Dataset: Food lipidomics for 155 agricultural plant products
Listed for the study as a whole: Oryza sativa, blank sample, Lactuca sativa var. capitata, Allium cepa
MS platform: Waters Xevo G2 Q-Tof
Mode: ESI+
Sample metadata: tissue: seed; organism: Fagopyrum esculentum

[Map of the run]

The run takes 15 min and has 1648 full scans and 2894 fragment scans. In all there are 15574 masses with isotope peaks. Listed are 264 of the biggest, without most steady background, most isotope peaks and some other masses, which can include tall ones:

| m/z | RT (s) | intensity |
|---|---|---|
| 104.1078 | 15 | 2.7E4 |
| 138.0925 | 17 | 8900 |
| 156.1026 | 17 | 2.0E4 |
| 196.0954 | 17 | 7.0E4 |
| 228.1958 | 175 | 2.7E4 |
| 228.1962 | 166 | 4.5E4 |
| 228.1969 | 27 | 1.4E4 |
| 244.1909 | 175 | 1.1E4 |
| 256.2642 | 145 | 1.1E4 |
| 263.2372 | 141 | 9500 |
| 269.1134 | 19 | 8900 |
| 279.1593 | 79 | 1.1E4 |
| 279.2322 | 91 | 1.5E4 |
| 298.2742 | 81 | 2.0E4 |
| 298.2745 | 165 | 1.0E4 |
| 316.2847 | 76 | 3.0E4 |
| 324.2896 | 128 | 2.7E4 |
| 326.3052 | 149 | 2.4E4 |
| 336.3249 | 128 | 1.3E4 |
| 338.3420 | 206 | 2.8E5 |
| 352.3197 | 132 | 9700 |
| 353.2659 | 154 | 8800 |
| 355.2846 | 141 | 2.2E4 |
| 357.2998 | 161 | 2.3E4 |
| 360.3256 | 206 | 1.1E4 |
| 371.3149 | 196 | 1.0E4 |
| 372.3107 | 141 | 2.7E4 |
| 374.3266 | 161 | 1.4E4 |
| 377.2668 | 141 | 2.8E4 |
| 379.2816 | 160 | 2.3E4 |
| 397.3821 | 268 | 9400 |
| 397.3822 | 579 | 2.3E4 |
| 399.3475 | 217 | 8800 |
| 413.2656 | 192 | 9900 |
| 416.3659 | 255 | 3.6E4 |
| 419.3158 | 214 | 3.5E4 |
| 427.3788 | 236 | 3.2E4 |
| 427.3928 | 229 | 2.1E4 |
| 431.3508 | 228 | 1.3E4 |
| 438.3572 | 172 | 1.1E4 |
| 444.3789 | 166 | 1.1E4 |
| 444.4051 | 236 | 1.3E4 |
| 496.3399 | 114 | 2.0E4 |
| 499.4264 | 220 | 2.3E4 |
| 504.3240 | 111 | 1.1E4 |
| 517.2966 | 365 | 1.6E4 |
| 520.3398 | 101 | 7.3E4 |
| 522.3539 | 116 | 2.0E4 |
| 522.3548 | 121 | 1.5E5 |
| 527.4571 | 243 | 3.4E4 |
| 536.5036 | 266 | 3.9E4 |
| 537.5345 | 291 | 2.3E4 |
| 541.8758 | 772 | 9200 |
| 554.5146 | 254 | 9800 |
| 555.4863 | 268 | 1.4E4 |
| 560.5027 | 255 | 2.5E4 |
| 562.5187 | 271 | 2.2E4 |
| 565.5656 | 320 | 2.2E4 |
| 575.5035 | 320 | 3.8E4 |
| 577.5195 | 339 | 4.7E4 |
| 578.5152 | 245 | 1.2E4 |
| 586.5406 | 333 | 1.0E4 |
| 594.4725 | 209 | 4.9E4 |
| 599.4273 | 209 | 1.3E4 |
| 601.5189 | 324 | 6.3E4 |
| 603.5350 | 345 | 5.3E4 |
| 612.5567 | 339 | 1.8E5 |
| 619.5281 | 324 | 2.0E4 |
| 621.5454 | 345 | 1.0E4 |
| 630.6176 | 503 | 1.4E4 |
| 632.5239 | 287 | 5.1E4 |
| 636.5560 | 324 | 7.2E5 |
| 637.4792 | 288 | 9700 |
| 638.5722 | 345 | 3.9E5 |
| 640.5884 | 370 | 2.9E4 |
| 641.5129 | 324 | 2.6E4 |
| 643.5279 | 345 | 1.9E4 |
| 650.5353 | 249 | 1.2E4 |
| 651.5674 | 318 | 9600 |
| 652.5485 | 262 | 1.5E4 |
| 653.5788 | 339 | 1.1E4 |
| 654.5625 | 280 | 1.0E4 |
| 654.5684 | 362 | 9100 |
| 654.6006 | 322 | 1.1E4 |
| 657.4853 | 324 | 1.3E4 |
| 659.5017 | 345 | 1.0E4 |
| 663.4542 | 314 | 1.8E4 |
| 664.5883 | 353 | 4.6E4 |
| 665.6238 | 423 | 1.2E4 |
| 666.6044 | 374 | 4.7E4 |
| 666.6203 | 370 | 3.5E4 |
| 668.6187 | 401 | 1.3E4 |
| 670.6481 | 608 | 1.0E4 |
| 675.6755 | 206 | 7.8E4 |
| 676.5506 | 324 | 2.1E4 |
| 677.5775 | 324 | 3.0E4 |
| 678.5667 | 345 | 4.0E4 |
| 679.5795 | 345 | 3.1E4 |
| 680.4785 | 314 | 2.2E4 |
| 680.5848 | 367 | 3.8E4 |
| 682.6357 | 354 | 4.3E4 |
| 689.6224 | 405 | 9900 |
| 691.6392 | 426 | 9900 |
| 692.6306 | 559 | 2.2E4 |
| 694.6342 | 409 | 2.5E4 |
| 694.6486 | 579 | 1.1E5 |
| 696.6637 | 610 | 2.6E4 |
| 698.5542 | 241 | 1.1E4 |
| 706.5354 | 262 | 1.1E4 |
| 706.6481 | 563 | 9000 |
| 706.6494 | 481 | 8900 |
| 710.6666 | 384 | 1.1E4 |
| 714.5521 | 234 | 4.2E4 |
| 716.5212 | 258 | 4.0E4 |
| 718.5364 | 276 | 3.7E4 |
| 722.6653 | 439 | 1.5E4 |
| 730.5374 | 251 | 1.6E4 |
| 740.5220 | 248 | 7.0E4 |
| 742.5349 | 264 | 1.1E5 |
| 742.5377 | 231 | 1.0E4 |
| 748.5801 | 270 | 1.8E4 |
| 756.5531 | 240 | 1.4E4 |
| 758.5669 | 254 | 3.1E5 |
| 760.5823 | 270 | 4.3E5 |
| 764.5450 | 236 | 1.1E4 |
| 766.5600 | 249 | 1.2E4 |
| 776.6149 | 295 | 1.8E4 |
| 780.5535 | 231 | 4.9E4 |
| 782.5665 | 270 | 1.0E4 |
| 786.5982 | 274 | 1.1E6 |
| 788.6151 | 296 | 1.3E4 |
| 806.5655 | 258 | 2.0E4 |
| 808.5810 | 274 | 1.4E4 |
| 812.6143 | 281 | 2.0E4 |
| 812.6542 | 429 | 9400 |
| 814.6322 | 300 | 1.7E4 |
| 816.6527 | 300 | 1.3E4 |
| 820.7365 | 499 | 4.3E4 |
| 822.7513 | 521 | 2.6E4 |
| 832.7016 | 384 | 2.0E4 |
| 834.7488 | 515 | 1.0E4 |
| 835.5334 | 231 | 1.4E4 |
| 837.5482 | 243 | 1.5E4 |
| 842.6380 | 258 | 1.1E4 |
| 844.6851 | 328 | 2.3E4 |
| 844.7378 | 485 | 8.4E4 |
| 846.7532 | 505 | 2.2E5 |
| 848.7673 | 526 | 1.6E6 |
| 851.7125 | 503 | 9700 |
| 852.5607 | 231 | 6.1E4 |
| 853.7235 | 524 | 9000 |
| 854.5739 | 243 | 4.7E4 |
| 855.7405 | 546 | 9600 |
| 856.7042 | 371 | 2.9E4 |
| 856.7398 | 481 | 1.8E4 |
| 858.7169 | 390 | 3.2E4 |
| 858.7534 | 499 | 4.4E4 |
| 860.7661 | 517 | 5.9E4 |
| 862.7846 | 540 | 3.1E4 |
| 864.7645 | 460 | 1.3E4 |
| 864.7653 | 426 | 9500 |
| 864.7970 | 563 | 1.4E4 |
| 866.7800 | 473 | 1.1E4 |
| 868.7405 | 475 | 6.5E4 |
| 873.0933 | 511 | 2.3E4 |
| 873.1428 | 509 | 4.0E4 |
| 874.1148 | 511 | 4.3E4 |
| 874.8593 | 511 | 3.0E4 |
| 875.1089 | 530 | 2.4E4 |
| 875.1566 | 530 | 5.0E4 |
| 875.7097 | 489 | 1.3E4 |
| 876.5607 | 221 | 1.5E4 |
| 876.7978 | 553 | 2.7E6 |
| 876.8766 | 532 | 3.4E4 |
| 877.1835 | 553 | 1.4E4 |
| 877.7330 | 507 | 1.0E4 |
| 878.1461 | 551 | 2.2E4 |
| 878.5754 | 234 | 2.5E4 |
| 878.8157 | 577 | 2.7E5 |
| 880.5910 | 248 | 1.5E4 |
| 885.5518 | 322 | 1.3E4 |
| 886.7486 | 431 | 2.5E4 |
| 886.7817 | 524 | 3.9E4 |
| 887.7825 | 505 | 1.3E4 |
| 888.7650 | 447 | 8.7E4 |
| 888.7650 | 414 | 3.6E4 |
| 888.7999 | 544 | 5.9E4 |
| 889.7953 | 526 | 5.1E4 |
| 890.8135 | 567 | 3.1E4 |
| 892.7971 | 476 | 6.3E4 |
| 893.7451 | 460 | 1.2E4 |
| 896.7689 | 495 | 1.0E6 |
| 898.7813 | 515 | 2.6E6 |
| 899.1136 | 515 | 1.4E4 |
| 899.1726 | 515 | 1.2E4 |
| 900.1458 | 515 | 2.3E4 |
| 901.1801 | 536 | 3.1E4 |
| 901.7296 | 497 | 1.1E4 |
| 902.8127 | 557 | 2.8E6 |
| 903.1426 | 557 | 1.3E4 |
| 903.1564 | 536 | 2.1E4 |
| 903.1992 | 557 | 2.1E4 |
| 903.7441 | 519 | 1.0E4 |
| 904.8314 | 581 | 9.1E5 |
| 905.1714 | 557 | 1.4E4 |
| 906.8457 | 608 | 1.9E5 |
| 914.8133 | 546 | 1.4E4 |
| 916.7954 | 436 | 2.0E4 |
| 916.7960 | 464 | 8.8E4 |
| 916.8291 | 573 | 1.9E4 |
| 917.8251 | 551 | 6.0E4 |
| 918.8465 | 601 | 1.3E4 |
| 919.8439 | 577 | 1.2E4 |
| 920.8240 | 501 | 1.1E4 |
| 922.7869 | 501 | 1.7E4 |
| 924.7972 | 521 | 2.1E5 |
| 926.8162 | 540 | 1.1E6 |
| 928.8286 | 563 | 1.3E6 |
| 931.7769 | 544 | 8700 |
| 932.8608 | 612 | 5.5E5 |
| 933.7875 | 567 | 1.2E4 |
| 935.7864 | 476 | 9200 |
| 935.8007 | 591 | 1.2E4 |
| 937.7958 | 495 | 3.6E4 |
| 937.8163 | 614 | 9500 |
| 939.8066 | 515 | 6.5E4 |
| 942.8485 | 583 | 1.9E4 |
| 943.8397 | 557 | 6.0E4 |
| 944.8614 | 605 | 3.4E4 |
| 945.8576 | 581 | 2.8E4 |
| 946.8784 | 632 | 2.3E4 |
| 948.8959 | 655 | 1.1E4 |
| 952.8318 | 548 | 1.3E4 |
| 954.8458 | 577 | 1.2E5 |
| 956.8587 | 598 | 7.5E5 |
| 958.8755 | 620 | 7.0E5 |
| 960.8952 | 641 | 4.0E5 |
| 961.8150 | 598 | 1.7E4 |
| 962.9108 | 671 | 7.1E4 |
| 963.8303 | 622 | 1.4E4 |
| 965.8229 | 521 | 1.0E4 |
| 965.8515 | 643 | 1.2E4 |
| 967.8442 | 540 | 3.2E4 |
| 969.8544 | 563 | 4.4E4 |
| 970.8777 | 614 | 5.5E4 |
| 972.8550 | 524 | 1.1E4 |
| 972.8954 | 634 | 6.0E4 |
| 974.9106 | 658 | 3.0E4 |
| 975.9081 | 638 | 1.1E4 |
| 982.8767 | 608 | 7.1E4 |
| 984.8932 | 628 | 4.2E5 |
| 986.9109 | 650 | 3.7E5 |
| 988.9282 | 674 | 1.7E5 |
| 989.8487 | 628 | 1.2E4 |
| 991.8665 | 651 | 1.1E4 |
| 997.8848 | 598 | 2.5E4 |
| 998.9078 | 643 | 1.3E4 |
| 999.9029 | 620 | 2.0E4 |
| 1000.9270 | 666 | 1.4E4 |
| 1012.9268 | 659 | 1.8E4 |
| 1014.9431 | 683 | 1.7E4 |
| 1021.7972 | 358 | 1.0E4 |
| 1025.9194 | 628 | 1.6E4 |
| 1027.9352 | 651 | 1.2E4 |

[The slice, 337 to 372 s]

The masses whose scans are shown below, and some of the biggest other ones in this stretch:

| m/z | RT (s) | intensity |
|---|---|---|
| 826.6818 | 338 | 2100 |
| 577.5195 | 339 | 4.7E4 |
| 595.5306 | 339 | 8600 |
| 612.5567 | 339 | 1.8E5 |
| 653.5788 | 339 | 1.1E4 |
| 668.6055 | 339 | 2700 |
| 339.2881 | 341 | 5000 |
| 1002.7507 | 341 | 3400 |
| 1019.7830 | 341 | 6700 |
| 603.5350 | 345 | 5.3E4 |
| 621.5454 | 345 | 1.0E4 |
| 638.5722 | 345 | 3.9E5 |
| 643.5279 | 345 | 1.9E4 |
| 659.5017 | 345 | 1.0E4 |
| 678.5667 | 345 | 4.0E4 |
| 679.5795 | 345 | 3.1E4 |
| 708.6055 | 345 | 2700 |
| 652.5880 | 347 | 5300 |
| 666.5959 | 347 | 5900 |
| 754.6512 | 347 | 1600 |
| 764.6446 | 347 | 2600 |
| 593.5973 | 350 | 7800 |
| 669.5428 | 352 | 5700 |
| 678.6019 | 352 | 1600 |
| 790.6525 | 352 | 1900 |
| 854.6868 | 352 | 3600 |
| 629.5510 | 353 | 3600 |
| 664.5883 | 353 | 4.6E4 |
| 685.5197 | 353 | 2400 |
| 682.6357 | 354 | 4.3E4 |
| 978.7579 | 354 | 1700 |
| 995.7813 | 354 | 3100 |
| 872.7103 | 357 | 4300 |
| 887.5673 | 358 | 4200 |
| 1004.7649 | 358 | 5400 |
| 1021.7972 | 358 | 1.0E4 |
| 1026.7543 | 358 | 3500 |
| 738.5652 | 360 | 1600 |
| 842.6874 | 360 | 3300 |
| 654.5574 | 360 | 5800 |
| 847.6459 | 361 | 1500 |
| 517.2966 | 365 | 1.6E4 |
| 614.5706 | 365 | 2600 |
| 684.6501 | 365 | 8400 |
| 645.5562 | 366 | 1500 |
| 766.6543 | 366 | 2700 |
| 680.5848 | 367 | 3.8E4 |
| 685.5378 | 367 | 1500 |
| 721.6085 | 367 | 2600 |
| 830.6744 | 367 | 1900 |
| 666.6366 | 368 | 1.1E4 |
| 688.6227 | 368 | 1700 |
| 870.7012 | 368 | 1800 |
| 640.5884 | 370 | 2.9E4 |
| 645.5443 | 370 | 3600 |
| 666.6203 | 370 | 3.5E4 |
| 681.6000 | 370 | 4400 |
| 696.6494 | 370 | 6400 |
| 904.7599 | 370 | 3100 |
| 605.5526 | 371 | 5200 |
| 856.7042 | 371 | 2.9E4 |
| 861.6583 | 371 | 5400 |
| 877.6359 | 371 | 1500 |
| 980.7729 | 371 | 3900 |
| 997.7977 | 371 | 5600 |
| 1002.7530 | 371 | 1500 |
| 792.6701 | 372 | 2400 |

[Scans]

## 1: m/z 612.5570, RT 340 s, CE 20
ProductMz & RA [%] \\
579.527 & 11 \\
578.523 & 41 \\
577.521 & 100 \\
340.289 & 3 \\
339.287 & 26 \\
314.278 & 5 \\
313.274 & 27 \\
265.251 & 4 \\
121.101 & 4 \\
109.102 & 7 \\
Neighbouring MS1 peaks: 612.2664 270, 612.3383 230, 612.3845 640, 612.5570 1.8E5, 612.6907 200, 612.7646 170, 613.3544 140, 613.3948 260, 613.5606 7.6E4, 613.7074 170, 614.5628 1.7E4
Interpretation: Fragments are those of a diacylglycerol. Mass fits DG 16:0_18:1, C37H70O5, as [M+NH4]+. Double-bond positions are not determined.
Assigned peaks:
  577.521: C37H69O4+ loss of H2O + NH3
  339.287: C21H39O3+
  313.274: C19H37O3+
  265.251: C18H33O+
  109.102: C8H13+

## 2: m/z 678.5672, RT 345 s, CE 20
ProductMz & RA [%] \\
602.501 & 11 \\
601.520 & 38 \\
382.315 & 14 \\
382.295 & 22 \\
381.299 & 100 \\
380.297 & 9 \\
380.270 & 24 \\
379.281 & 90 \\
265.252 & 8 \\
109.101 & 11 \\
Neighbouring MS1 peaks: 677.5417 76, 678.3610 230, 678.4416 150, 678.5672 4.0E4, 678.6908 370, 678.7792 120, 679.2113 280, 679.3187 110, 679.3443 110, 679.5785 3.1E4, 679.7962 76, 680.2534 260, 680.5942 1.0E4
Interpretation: Ion formula C41H76NO6+; adduct and structure open. (p = 0.99).
Assigned peaks:
  601.520: C39H69O4+ loss of C2H7NO2
  382.295: C22H40NO4+
  381.299: C23H41O4+
  380.297: C19H42NO6+
  379.281: C23H39O4+
  265.252: C18H33O+
  109.101: C8H13+

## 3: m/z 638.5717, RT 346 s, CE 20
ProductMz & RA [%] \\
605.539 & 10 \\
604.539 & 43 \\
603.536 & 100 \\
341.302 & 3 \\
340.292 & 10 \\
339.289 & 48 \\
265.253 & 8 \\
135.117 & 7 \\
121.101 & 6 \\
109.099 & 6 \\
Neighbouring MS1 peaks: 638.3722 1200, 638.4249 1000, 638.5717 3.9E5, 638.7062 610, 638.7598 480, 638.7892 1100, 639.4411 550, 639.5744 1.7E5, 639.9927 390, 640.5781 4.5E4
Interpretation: [M+NH4]+ of DG 18:1_18:1, C39H72O5 (rule-based lipid annotation).
Assigned peaks:
  603.536: C39H71O4+ loss of H2O + NH3
  339.289: C21H39O3+
  265.253: C18H33O+
  135.117: C10H15+
  121.101: C9H13+

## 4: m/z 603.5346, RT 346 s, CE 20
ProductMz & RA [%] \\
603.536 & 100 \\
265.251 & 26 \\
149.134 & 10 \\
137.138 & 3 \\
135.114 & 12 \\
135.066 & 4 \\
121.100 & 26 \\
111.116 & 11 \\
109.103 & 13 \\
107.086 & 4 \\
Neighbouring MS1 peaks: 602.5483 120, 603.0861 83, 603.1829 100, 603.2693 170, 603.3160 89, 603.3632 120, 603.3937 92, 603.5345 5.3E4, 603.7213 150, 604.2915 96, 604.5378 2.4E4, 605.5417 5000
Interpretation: Appears at about the same time as scan 3, and together they fit one molecule, C39H72O5, as [M+NH4]+ there and [M+H-H2O]+ here. So this ion is probably C39H71O4+.
Assigned peaks:
  603.536: C39H71O4+ precursor
  265.251: C18H33O+
  135.066: C5H11O4+
  121.100: C9H13+
  111.116: C8H15+
  107.086: C8H11+

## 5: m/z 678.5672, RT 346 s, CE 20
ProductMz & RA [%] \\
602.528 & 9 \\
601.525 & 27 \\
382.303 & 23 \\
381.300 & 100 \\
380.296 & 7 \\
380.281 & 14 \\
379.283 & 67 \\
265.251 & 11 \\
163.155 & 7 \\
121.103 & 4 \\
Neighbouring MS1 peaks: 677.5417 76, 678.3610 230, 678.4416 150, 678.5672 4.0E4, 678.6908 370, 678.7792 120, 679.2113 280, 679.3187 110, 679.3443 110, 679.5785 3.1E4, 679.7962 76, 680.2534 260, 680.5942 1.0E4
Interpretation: Tentative composition C41H76NO6+.
Assigned peaks:
  601.525: C39H69O4+ loss of C2H7NO2
  381.300: C23H41O4+
  380.281: C22H38NO4+
  379.283: C23H39O4+
  265.251: C18H33O+
  121.103: C9H13+

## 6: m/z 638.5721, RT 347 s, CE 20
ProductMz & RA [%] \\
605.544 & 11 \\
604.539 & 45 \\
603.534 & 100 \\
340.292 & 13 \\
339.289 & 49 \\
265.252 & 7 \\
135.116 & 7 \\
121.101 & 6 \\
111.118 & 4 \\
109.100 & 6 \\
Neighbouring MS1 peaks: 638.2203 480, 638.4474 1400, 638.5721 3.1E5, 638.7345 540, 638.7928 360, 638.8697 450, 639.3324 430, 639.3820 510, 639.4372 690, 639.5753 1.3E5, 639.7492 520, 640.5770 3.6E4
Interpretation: Lipid: DG 18:1_18:1 (C39H72O5, [M+NH4]+).
Assigned peaks:
  603.534: C39H71O4+ loss of H2O + NH3
  339.289: C21H39O3+
  265.252: C18H33O+
  135.116: C10H15+
  121.101: C9H13+
  109.100: C8H13+

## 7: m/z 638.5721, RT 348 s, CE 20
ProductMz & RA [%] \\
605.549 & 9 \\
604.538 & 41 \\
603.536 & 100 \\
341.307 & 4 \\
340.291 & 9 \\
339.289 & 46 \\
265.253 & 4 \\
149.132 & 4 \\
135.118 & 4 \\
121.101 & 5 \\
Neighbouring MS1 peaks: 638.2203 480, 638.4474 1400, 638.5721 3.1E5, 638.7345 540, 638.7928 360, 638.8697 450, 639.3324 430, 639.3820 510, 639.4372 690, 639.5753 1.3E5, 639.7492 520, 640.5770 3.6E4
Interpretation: The fragments point to diacylglycerol: DG 18:1_18:1, C39H72O5, [M+NH4]+. Double-bond positions are not determined.
Assigned peaks:
  603.536: C39H71O4+ loss of H2O + NH3
  341.307: C21H41O3+
  339.289: C21H39O3+
  149.132: C11H17+
  121.101: C9H13+

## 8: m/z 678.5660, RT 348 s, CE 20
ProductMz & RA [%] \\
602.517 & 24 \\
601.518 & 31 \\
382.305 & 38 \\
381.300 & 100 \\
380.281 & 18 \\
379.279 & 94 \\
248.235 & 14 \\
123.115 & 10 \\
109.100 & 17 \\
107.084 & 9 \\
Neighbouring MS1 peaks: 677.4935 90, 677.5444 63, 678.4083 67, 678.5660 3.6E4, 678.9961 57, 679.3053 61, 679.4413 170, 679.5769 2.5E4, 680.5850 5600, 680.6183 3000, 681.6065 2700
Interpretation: Ion formula C41H76NO6+; adduct and structure open. (p = 1.00). Class: Glycerolipids.
Assigned peaks:
  602.517: C38H68NO4+ loss of C3H8O2
  601.518: C39H69O4+ loss of C2H7NO2
  381.300: C23H41O4+
  248.235: C17H30N+
  109.100: C8H13+
  107.084: C8H11+

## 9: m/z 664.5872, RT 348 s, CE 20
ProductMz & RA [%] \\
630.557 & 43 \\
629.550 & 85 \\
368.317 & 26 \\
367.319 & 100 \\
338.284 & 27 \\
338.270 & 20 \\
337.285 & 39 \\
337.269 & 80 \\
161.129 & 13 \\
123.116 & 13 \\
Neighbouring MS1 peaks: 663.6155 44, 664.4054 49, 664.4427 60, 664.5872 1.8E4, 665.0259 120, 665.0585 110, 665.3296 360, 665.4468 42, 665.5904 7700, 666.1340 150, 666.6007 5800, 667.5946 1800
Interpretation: Ion formula C41H78NO5+; adduct and structure open. (p = 0.99). Class: Glycerolipids.
Assigned peaks:
  629.550: C41H73O4+ loss of H2O + NH3
  368.317: C22H42NO3+
  367.319: C23H43O3+
  338.284: C24H36N+
  123.116: C9H15+

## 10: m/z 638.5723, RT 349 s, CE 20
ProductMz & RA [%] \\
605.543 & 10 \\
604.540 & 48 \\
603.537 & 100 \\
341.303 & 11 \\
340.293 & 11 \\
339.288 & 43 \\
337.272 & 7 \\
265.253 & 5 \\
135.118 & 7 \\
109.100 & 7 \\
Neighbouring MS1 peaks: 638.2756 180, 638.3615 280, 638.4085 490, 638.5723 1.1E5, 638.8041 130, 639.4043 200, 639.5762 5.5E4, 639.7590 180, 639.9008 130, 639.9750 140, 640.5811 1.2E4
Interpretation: Level 3: DG 18:1_18:1 | C39H72O5 | [M+NH4]+. Double-bond positions are not determined.
Assigned peaks:
  603.537: C39H71O4+ loss of H2O + NH3
  341.303: C21H41O3+
  339.288: C21H39O3+
  337.272: C21H37O3+
  265.253: C18H33O+
  135.118: C10H15+
  109.100: C8H13+

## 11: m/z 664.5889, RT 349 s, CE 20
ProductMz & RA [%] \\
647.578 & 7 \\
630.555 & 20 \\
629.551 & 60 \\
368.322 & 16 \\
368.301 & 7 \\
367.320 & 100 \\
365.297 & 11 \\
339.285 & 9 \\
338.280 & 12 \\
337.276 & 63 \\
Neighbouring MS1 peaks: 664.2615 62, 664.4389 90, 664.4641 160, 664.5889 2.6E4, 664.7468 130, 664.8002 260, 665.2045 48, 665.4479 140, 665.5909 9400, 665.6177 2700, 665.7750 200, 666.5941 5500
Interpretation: Ion formula C41H78NO5+; adduct and structure open. (p = 0.99). Class: Glycerolipids.
Assigned peaks:
  629.551: C41H73O4+ loss of H2O + NH3
  367.320: C23H43O3+

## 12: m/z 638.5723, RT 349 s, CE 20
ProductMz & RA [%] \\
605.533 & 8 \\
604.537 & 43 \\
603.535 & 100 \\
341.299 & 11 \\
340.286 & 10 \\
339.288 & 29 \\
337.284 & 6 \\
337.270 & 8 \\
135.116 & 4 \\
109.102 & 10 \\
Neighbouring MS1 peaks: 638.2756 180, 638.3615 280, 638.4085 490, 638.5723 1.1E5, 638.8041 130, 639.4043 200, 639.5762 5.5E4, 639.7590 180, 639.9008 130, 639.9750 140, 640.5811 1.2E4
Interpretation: Level 3: DG 18:1_18:1 | C39H72O5 | [M+NH4]+.
Assigned peaks:
  603.535: C39H71O4+ loss of H2O + NH3
  340.286: C20H38NO3+
  339.288: C21H39O3+
  135.116: C10H15+
  109.102: C8H13+

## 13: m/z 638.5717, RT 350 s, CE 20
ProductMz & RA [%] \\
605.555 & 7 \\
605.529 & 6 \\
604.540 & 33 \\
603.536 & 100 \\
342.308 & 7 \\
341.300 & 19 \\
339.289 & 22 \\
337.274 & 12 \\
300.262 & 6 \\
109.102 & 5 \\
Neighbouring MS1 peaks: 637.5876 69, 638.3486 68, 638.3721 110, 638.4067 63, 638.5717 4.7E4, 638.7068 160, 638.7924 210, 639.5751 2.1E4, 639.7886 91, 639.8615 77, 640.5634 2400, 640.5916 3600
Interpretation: Fragments are those of a diacylglycerol. Mass fits DG 36:2, C39H72O5, as [M+NH4]+. Sum composition; the individual chains are not resolved.
Assigned peaks:
  603.536: C39H71O4+ loss of H2O + NH3
  339.289: C21H39O3+
  337.274: C21H37O3+
  109.102: C8H13+

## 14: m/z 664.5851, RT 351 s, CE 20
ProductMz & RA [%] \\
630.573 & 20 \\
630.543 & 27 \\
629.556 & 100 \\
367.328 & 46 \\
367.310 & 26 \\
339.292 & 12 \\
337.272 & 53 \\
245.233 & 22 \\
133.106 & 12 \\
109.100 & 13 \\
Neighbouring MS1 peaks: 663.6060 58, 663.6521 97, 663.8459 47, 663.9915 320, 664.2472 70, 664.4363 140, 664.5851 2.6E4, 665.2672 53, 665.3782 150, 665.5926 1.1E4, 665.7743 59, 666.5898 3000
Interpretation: Ion formula C41H78NO5+; adduct and structure open. (p = 0.97).
Assigned peaks:
  630.543: C40H72NO4+
  629.556: C41H73O4+ loss of H2O + NH3
  339.292: C21H39O3+
  337.272: C21H37O3+
  109.100: C8H13+

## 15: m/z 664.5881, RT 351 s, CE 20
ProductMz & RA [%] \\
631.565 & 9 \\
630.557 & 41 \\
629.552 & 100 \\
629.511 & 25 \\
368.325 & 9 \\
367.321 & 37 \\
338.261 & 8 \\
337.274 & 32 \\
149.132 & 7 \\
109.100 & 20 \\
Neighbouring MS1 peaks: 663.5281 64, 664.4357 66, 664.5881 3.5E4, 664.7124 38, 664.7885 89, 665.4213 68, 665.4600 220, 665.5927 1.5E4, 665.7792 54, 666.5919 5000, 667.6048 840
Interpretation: Level 3: DG 18:2_20:1 | C41H74O5 | [M+NH4]+.
Assigned peaks:
  629.552: C41H73O4+ loss of H2O + NH3
  367.321: C23H43O3+
  337.274: C21H37O3+
  149.132: C11H17+
  109.100: C8H13+

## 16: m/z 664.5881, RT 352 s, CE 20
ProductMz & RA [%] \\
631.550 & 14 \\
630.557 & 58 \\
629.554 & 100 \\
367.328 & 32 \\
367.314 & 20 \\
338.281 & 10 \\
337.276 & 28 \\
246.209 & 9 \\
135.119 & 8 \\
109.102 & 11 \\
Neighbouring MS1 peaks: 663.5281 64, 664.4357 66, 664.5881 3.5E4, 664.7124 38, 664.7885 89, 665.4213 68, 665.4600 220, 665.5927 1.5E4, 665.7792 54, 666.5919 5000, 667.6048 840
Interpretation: Ion formula C41H78NO5+; adduct and structure open. (p = 1.00).
Assigned peaks:
  629.554: C41H73O4+ loss of H2O + NH3
  246.209: C13H28NO3+
  109.102: C8H13+

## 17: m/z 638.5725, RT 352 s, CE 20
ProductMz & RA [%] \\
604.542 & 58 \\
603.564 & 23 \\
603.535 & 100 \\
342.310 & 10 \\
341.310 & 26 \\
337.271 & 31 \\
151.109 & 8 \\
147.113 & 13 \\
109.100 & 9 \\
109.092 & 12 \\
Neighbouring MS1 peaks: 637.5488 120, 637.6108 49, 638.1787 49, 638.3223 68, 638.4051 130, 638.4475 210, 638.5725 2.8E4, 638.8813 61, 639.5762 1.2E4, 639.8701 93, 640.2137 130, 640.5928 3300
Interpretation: Ion formula C39H76NO5+; adduct and structure open. (p = 1.00). Class: Glycerolipids.
Assigned peaks:
  603.535: C39H71O4+ loss of H2O + NH3
  337.271: C21H37O3+
  109.100: C8H13+

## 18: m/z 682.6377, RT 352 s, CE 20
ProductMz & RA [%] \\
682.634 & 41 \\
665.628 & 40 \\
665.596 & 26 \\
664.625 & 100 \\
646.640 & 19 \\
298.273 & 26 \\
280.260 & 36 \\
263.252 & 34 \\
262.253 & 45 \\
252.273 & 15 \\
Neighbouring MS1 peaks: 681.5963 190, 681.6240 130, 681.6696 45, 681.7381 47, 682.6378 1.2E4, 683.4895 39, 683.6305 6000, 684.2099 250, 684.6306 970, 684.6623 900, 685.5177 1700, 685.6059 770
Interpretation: C42H84NO5+; most likely C42H83NO5 as [M+H]+. No structure assigned. (p = 0.93). Class: Sphingolipids.
Assigned peaks:
  682.634: C42H84NO5+ precursor
  664.625: C42H82NO4+ loss of H2O
  298.273: C18H36NO2+
  262.253: C18H32N+

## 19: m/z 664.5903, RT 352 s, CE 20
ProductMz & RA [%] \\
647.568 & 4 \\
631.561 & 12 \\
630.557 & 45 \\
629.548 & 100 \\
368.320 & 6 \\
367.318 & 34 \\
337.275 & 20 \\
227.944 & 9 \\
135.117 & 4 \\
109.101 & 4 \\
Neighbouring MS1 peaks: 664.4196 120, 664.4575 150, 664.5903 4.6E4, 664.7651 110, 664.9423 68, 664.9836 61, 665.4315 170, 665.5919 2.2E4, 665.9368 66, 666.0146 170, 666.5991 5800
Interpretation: diacylglycerol; DG 18:2_20:1; C41H74O5; [M+NH4]+.
Assigned peaks:
  629.548: C41H73O4+ loss of H2O + NH3
  367.318: C23H43O3+
  337.275: C21H37O3+
  109.101: C8H13+

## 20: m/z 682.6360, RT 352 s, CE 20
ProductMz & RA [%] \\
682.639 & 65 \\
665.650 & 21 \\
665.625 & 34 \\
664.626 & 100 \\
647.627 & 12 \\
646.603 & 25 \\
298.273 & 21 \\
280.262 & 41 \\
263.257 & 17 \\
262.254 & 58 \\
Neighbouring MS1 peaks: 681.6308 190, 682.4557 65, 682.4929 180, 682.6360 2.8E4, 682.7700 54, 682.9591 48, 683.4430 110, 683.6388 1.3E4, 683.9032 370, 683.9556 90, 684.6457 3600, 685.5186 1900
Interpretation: C42H84NO5+; most likely C42H83NO5 as [M+H]+. No structure assigned. (p = 0.95). Class: Sphingolipids.
Assigned peaks:
  682.639: C42H84NO5+ precursor
  664.626: C42H82NO4+ loss of H2O
  298.273: C18H36NO2+
  280.262: C18H34NO+
  262.254: C18H32N+

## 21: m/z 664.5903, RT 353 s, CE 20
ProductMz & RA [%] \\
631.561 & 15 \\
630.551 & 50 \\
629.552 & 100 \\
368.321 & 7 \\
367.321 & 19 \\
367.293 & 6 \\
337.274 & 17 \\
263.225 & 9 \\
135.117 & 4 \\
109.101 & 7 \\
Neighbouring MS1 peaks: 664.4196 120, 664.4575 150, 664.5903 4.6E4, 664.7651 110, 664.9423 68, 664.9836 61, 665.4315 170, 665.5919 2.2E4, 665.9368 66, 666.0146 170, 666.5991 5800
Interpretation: Ion formula C41H78NO5+; adduct and structure open. (p = 0.99). Class: Glycerolipids.
Assigned peaks:
  630.551: C40H72NO4+
  629.552: C41H73O4+ loss of H2O + NH3
  367.321: C23H43O3+
  337.274: C21H37O3+
  135.117: C10H15+
  109.101: C8H13+

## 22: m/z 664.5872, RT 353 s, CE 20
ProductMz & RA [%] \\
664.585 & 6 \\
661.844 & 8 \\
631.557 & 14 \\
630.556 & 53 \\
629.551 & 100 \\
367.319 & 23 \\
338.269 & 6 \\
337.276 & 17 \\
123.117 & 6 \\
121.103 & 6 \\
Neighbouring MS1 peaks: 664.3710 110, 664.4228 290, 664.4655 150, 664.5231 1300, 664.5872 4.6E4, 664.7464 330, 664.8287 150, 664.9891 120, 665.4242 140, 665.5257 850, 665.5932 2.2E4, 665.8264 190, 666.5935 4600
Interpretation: [M+NH4]+ of DG 18:2_20:1, C41H74O5 (rule-based lipid annotation). Chain lengths come from the fragments; sn-positions and double-bond positions are open.
Assigned peaks:
  664.585: C41H78NO5+ precursor
  629.551: C41H73O4+ loss of H2O + NH3
  367.319: C23H43O3+
  338.269: C20H36NO3+
  337.276: C21H37O3+
  123.117: C9H15+
  121.103: C9H13+

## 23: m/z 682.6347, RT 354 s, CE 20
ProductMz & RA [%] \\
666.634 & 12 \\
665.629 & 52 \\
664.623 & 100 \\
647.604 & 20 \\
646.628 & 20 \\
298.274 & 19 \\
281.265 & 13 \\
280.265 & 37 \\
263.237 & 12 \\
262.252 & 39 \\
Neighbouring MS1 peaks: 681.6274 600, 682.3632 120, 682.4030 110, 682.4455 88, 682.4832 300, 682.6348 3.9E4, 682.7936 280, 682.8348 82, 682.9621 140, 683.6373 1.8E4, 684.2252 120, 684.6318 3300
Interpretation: C42H84NO5+; most likely C42H83NO5 as [M+H]+. No structure assigned. (p = 0.94). Class: Sphingolipids.
Assigned peaks:
  664.623: C42H82NO4+ loss of H2O
  298.274: C18H36NO2+
  280.265: C18H34NO+
  263.237: C18H31O+
  262.252: C18H32N+

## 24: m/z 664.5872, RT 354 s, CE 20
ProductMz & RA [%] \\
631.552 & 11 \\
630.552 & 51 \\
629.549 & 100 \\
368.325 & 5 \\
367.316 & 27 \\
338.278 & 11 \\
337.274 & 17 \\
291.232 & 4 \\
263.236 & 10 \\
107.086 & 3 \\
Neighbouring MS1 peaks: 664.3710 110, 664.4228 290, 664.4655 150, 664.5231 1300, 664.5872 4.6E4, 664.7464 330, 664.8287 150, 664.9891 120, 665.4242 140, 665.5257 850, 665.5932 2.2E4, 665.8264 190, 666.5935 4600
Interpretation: [M+NH4]+ of DG 18:2_20:1, C41H74O5 (rule-based lipid annotation). Double-bond positions are not determined.
Assigned peaks:
  629.549: C41H73O4+ loss of H2O + NH3
  337.274: C21H37O3+
  263.236: C18H31O+

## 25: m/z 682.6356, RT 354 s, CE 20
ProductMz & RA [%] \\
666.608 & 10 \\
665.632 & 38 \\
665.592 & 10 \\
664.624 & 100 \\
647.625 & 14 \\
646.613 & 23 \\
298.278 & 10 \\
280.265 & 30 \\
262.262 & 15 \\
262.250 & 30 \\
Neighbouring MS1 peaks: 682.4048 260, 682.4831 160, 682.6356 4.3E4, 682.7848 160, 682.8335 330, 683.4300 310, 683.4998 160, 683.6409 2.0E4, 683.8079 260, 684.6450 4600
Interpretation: C42H84NO5+; most likely C42H83NO5 as [M+H]+. No structure assigned. (p = 0.94). Class: Sphingolipids.
Assigned peaks:
  666.608: C41H80NO5+ loss of CH4
  664.624: C42H82NO4+ loss of H2O
  646.613: C42H80NO3+ loss of 2 H2O
  280.265: C18H34NO+
  262.250: C18H32N+

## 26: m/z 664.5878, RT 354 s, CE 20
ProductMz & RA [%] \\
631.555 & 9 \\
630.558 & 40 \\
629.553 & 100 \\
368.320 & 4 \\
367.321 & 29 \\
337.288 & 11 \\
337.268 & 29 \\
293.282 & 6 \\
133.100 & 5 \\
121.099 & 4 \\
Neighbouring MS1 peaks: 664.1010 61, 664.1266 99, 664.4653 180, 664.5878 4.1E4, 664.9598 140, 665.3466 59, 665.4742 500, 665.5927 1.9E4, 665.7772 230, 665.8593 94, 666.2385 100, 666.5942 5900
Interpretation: Tentative composition C41H78NO5+.
Assigned peaks:
  629.553: C41H73O4+ loss of H2O + NH3
  367.321: C23H43O3+
  337.288: C25H37+
  293.282: C20H37O+
  133.100: C10H13+

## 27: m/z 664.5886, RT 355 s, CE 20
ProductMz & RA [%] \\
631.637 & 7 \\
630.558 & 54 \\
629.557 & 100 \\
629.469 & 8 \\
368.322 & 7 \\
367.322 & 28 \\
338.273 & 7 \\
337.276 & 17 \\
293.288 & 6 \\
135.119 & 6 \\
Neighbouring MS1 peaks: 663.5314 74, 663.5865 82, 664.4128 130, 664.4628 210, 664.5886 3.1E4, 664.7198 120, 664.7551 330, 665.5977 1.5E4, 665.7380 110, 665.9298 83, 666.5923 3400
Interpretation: The fragments point to diacylglycerol: DG 18:2_20:1, C41H74O5, [M+NH4]+.
Assigned peaks:
  629.557: C41H73O4+ loss of H2O + NH3
  367.322: C23H43O3+

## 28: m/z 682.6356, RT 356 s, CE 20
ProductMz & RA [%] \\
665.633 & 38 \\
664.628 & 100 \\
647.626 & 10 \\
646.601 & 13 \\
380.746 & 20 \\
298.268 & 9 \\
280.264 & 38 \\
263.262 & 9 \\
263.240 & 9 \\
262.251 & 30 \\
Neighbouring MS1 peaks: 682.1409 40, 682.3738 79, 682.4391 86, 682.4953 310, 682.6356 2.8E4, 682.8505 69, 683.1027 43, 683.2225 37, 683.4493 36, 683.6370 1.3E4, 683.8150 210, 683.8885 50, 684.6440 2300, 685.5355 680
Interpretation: C42H84NO5+; most likely C42H83NO5 as [M+H]+. No structure assigned. (p = 0.94). Class: Sphingolipids.
Assigned peaks:
  664.628: C42H82NO4+ loss of H2O
  280.264: C18H34NO+
  262.251: C18H32N+

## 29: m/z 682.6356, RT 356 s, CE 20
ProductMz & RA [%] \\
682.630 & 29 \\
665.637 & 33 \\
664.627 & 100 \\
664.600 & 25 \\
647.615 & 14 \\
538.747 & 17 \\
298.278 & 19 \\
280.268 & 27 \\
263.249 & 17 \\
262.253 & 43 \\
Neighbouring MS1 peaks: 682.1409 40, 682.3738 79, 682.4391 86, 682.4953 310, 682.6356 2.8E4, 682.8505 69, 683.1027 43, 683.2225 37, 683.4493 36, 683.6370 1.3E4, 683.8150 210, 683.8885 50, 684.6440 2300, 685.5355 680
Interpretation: C42H84NO5+; most likely C42H83NO5 as [M+H]+. No structure assigned. (p = 0.94). Class: Sphingolipids.
Assigned peaks:
  682.630: C42H84NO5+ precursor
  664.627: C42H82NO4+ loss of H2O
  262.253: C18H32N+

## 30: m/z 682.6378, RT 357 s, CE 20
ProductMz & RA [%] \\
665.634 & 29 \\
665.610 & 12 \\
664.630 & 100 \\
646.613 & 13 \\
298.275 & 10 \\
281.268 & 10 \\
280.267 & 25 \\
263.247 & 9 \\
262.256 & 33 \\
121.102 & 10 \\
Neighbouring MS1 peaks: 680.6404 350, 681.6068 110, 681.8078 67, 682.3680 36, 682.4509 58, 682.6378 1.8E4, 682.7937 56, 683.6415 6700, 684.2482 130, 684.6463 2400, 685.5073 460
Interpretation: C42H84NO5+; most likely C42H83NO5 as [M+H]+. No structure assigned. (p = 0.93). Class: Sphingolipids.
Assigned peaks:
  665.610: C42H81O5+ loss of NH3
  664.630: C42H82NO4+ loss of H2O
  646.613: C42H80NO3+ loss of 2 H2O
  298.275: C18H36NO2+
  262.256: C18H32N+
  121.102: C9H13+

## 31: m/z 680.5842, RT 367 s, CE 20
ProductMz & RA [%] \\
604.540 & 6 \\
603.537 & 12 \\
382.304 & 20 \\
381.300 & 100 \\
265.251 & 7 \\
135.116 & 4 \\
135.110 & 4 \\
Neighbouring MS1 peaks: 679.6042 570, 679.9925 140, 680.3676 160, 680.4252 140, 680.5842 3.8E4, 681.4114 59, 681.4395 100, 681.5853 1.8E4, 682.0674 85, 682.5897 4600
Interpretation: C41H78NO6+; most likely C41H74O6 as [M+NH4]+. No structure assigned. (p = 0.98). Class: Glycerolipids.
Assigned peaks:
  603.537: C39H71O4+ loss of C2H7NO2
  381.300: C23H41O4+
  265.251: C18H33O+

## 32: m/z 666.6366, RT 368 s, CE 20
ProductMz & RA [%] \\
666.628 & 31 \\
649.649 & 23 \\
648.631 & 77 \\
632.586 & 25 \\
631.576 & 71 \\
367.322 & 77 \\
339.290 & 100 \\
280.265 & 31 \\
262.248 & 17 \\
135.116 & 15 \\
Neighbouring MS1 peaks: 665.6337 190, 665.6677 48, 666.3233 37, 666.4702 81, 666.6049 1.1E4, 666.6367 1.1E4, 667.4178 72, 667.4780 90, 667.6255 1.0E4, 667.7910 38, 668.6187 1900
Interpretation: A weak lead: Cer 42:1;O3, C42H83NO4, [M+H]+. (p = 0.51) The spectrum may be mixed.
Assigned peaks:
  648.631: C42H82NO3+ loss of H2O
  367.322: C23H43O3+
  339.290: C21H39O3+
  280.265: C18H34NO+
  135.116: C10H15+

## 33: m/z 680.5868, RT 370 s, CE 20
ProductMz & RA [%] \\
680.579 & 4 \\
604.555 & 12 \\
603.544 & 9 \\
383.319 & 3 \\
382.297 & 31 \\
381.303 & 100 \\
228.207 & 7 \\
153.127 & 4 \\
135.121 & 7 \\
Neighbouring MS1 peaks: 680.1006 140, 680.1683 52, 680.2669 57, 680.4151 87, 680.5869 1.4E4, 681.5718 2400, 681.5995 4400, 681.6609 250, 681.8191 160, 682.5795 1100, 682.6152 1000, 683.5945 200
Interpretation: Ion formula C41H78NO6+; adduct and structure open. (p = 0.99). Class: Glycerolipids.
Assigned peaks:
  680.579: C41H78NO6+ precursor
  604.555: C35H74NO6+ loss of C6H4
  382.297: C22H40NO4+
  381.303: C23H41O4+

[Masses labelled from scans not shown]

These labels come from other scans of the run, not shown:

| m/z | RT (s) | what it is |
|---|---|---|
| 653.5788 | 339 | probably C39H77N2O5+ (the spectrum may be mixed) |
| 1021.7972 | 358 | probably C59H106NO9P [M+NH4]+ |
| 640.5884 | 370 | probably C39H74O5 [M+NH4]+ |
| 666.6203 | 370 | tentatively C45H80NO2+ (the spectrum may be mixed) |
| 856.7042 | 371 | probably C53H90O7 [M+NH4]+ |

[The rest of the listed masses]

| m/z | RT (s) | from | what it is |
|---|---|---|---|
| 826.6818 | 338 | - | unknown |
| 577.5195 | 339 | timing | probably [M+H-H2O]+ of the molecule that gives 612.5567 (DG 16:0_18:1) |
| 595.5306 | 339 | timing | probably [M+H]+ of the molecule that gives 612.5567 (DG 16:0_18:1) |
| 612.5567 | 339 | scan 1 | DG 16:0_18:1, C37H70O5 [M+NH4]+ |
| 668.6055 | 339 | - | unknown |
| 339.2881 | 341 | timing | probably an in-source fragment of the molecule that gives 612.5567 (DG 16:0_18:1) |
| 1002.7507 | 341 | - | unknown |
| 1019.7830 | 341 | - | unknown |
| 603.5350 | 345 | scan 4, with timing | probably [M+H-H2O]+ of the molecule that gives 638.5722 (DG 18:1_18:1) |
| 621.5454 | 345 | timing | probably [M+H]+ of the molecule that gives 638.5722 (DG 18:1_18:1) |
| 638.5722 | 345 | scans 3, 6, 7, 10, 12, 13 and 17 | DG 18:1_18:1, C39H72O5 [M+NH4]+ |
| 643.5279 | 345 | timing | probably [M+Na]+ of the molecule that gives 638.5722 (DG 18:1_18:1) |
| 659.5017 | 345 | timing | probably [M+K]+ of the molecule that gives 638.5722 (DG 18:1_18:1) |
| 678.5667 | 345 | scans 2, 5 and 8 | C41H76NO6+ |
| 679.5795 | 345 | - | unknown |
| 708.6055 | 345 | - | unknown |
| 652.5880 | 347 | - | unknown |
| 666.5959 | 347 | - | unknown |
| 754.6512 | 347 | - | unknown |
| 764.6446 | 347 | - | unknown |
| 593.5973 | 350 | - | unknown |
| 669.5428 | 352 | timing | probably [M+Na]+ of the molecule that gives 664.5883 (DG 18:2_20:1) |
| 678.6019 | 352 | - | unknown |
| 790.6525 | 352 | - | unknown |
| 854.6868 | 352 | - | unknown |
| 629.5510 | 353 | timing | probably [M+H-H2O]+ of the molecule that gives 664.5883 (DG 18:2_20:1) |
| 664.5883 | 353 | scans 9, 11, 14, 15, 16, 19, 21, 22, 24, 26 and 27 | DG 18:2_20:1, C41H74O5 [M+NH4]+ |
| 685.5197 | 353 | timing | probably [M+K]+ of the molecule that gives 664.5883 (DG 18:2_20:1) |
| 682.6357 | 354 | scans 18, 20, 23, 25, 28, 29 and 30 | probably C42H83NO5 [M+H]+ |
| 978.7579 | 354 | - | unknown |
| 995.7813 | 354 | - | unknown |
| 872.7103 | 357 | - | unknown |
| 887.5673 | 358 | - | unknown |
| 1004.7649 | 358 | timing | probably [M+H]+ of the molecule that gives 1021.7972 (C59H106NO9P) |
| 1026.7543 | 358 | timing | probably [M+Na]+ of the molecule that gives 1021.7972 (C59H106NO9P) |
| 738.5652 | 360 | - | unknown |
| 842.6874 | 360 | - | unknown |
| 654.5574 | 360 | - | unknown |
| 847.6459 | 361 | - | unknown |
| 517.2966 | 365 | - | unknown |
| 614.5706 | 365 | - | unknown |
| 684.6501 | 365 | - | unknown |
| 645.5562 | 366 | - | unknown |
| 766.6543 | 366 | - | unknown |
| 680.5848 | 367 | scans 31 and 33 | probably C41H74O6 [M+NH4]+ |
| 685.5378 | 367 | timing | probably [M+Na]+ of the molecule that gives 680.5848 (C41H74O6) |
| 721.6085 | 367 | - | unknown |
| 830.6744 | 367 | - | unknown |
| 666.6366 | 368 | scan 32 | tentatively Cer 42:1;O3, C42H83NO4 [M+H]+ (the spectrum may be mixed) |
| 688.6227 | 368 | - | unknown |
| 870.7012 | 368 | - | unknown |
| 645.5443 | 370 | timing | probably [M+Na]+ of the molecule that gives 640.5884 (C39H74O5) |
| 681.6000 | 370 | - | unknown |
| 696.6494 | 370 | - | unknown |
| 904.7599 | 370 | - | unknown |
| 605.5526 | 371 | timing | probably [M+H-H2O]+ of the molecule that gives 640.5884 (C39H74O5) |
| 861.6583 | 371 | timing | probably [M+Na]+ of the molecule that gives 856.7042 (C53H90O7) |
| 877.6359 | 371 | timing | probably [M+K]+ of the molecule that gives 856.7042 (C53H90O7) |
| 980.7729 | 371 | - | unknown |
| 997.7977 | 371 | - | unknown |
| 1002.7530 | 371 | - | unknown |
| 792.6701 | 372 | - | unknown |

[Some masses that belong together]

- At 339 s, 4 masses probably come from one molecule, DG 16:0_18:1 (C37H70O5): 612.5567 [M+NH4]+, 595.5306 [M+H]+, 577.5195 [M+H-H2O]+ and 339.2881 fragment.
- At 345 s, 5 masses probably come from one molecule, DG 18:1_18:1 (C39H72O5): 638.5722 [M+NH4]+, 621.5454 [M+H]+, 643.5279 [M+Na]+, 659.5017 [M+K]+ and 603.5350 [M+H-H2O]+.
- At 353 s, 4 masses probably come from one molecule, DG 18:2_20:1 (C41H74O5): 664.5883 [M+NH4]+, 669.5428 [M+Na]+, 685.5197 [M+K]+ and 629.5510 [M+H-H2O]+.
- At 358 s, 3 masses probably come from one molecule, C59H106NO9P: 1021.7972 [M+NH4]+, 1004.7649 [M+H]+ and 1026.7543 [M+Na]+.
- At 367 s, 2 masses probably come from one molecule, C41H74O6: 680.5848 [M+NH4]+ and 685.5378 [M+Na]+.
- At 370 s, 3 masses probably come from one molecule, C39H74O5: 640.5884 [M+NH4]+, 645.5443 [M+Na]+ and 605.5526 [M+H-H2O]+.
- At 371 s, 3 masses probably come from one molecule, C53H90O7: 856.7042 [M+NH4]+, 861.6583 [M+Na]+ and 877.6359 [M+K]+.